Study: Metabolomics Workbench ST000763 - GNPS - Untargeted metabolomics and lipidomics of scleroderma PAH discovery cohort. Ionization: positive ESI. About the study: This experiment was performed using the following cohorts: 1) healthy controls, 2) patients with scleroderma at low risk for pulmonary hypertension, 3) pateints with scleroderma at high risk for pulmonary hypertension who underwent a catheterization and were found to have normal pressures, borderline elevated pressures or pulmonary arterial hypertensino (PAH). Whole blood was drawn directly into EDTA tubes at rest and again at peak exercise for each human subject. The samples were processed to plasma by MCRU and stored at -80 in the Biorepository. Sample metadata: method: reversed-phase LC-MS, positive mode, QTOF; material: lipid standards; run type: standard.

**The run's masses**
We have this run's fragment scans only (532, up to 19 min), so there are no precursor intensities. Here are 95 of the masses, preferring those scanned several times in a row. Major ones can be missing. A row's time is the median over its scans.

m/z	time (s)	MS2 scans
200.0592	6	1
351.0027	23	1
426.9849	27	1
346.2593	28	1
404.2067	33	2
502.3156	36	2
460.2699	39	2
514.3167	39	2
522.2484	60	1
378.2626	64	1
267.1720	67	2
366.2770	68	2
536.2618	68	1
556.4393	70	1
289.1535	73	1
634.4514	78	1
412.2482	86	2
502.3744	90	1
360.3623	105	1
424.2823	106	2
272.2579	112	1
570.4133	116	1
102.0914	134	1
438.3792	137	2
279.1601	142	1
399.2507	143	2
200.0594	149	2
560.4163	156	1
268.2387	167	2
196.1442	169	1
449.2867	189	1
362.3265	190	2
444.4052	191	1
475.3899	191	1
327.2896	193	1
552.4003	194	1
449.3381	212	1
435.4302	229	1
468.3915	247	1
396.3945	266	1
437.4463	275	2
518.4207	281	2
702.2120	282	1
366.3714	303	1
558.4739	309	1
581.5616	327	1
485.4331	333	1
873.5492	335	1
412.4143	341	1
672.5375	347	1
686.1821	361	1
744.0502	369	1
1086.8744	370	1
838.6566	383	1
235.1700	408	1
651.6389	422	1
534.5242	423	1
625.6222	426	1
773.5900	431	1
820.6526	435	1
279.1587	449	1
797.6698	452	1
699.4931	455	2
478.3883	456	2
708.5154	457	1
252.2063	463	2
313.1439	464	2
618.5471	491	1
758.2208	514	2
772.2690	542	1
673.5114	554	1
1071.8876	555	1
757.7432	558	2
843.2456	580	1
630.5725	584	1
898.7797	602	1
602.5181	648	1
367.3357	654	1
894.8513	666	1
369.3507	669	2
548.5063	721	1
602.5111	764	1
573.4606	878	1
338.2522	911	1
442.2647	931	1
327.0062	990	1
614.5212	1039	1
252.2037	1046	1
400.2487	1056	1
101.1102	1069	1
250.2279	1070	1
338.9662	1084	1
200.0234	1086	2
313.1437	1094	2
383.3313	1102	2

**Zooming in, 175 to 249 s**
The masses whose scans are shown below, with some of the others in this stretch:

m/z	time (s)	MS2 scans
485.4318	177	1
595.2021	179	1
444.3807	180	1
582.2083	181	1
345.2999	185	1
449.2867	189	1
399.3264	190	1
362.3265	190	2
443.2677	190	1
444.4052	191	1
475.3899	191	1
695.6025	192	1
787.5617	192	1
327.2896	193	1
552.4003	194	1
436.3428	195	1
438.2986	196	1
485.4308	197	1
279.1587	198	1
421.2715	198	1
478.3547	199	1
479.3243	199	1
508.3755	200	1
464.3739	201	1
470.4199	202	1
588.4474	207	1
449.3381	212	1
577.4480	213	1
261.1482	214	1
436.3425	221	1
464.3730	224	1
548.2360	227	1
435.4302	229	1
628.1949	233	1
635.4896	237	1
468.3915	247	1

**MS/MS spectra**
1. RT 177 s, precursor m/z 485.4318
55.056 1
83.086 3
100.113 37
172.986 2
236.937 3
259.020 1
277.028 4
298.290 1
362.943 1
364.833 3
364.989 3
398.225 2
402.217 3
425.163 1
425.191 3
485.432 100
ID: Ion formula probably C28H57N2O4+. This scan alone may not settle the call. Estimated probability 0.76.
Assigned peaks: 83.086 = C6H11+; 100.113 = C6H14N+; 485.432 = C28H57N2O4+ (precursor)

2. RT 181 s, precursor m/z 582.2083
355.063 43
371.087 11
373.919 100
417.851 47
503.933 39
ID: Reads as siloxane background ion. This scan alone may not settle the call. Estimated probability 0.90.

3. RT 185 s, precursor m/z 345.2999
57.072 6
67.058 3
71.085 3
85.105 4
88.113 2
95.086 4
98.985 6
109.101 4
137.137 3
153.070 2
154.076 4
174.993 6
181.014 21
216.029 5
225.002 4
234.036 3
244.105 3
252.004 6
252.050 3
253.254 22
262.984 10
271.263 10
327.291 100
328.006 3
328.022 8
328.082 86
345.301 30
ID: Ion C20H41O4+, likely [M+H]+ of C20H40O4; structure open. This scan alone may not settle the call. Estimated probability 0.84.
Assigned peaks: 253.254 = C17H33O+ loss of C3H8O3; 271.263 = C17H35O2+ loss of C3H6O2; 327.291 = C20H39O3+ loss of H2O; 345.301 = C20H41O4+ (precursor)

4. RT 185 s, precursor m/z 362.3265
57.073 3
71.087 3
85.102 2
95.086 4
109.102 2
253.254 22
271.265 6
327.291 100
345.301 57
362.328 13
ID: Likely the lipid MG 17:0 (C20H40O4, [M+NH4]+). Estimated probability 0.83.
Assigned peaks: 253.254 = C17H33O+; 271.265 = C17H35O2+ loss of C3H9NO2; 327.291 = C20H39O3+ loss of H2O + NH3; 345.301 = C20H41O4+ loss of NH3; 362.328 = C20H44NO4+ (precursor)

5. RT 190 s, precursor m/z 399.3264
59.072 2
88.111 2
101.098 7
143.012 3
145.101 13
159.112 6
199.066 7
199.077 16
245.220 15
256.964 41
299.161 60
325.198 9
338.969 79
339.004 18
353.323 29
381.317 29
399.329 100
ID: Ion formula C27H43O2+; adduct and structure open. This scan alone may not settle the call.

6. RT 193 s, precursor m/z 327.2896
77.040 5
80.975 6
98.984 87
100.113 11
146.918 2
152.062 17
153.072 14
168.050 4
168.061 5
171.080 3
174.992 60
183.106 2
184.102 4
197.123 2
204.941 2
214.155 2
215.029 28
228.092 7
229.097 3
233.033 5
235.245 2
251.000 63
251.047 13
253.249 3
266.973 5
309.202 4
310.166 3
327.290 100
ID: Low-mass fragments fit 100.113 C6H14N+, 77.040 C6H5+.

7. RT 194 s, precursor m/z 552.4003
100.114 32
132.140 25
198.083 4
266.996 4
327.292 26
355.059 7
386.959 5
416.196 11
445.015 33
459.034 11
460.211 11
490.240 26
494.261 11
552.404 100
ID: Ion formula probably C28H59NO7P+. This scan alone may not settle the call.

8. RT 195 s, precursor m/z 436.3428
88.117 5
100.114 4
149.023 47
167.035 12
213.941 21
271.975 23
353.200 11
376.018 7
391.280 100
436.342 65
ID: Ion formula C26H46NO4+; adduct and structure open. This scan alone may not settle the call.

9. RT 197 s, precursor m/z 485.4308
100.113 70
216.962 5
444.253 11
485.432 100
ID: Ion formula probably C28H57N2O4+. Estimated probability 0.83.
Candidates, with the chance of each: CCCCCCCCCCOC(=O)C(CC(C)C)N(C)C(=O)OC1CC(C)CCC1C(C)C as [M+NH4]+ 7%; CCCCCCCOC(=O)CCCN(CCCCCCN)CCCC(=O)OCCCCCCC as [M+H]+ 3%; not listed 90%
Assigned peaks: 100.113 = C6H14N+; 485.432 = C28H57N2O4+ (precursor)

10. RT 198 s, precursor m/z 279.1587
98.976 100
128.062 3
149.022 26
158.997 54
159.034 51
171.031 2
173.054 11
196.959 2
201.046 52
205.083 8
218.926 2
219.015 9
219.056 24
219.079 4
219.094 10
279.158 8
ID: Probably not a sample metabolite as such: calcium adduct ion, CaC10H27N2O4+. Estimated probability 0.73.

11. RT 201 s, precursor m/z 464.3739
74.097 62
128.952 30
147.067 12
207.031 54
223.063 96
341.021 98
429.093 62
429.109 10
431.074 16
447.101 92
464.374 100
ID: Reads as siloxane background ion. Estimated probability 0.95.

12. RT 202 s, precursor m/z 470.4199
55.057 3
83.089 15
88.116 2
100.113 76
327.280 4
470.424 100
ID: Ion formula C28H56NO4+; adduct and structure open. Estimated probability 0.98. Class: Carboxylic acids and derivatives.
Assigned peaks: 100.113 = C6H14N+; 470.424 = C28H56NO4+ (precursor)

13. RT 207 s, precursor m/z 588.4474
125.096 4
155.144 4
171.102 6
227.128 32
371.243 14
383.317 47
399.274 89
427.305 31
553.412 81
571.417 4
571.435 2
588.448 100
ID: Ion formula probably C32H62NO8+.
Assigned peaks: 125.096 = C8H13O+; 155.144 = C10H19O+; 171.102 = C9H15O3+; 227.128 = C12H19O4+; 371.243 = C20H35O6+; 383.317 = C23H43O4+; 399.274 = C22H39O6+; 427.305 = C24H43O6+; 553.412 = C32H57O7+ loss of H2O + NH3; 571.417 = C32H59O8+ loss of NH3; 588.448 = C32H62NO8+ (precursor)

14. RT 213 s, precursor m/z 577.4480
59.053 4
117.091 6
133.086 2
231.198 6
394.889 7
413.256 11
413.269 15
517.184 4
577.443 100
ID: Ion formula probably C35H61O6+.

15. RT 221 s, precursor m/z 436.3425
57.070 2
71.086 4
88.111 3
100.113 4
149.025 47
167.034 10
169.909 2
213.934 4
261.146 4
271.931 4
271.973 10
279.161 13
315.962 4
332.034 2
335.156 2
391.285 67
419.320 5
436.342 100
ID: Ion formula probably C26H46NO4+. This scan alone may not settle the call. Estimated probability 0.73.
Assigned peaks: 71.086 = C5H11+; 167.034 = C8H7O4+; 279.161 = C16H23O4+; 391.285 = C24H39O4+ loss of C2H7N; 436.342 = C26H46NO4+ (precursor)

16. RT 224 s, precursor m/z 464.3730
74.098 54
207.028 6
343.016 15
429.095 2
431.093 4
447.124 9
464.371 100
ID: Ion formula probably C28H50NO4+. Estimated probability 0.73. Class: Steroids and steroid derivatives. This scan alone may not settle the call.
Assigned peaks: 74.098 = C4H12N+; 464.371 = C28H50NO4+ (precursor)

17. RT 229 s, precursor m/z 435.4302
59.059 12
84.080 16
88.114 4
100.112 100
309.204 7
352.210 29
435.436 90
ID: Ion formula probably C28H55N2O+. This scan alone may not settle the call. Estimated probability 0.72.
Assigned peaks: 84.080 = C5H10N+; 100.112 = C6H14N+; 435.436 = C28H55N2O+ (precursor)

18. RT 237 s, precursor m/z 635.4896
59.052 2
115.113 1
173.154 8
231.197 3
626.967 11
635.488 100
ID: Ion formula probably C34H70N2O6P+. What was isolated is the M+2 isotope of that ion.

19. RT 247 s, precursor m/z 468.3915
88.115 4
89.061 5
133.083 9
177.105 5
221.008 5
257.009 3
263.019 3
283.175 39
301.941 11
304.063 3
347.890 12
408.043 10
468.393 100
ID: Ion formula C24H54NO7+; adduct and structure open. This scan alone may not settle the call.

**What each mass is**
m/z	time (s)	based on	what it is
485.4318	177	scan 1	tentatively C28H57N2O4+
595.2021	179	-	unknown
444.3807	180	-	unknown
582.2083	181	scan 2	probably a siloxane background ion
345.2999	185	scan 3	probably C20H40O4 [M+H]+
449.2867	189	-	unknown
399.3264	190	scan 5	probably C27H43O2+
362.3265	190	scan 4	likely MG 17:0, C20H40O4 [M+NH4]+
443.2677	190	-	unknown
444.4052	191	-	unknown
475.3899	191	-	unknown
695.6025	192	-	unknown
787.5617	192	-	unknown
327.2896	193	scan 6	unknown
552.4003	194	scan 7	tentatively C28H59NO7P+
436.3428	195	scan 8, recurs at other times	probably C26H46NO4+ (perhaps background, or a peak's tail)
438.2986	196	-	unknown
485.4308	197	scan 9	tentatively C28H57N2O4+
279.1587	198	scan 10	probably a calcium adduct ion
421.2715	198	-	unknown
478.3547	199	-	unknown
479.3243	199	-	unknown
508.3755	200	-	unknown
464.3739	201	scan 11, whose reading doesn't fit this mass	unknown
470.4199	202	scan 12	C28H56NO4+
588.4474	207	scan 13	tentatively C32H62NO8+
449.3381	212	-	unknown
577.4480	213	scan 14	tentatively C35H61O6+
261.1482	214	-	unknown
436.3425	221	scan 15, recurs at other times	tentatively C26H46NO4+ (perhaps background, or a peak's tail)
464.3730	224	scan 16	tentatively C28H50NO4+
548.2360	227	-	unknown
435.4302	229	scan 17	tentatively C28H55N2O+
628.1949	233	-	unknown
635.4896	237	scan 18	perhaps an isotope peak of C34H70N2O6P+
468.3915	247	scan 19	probably C24H54NO7+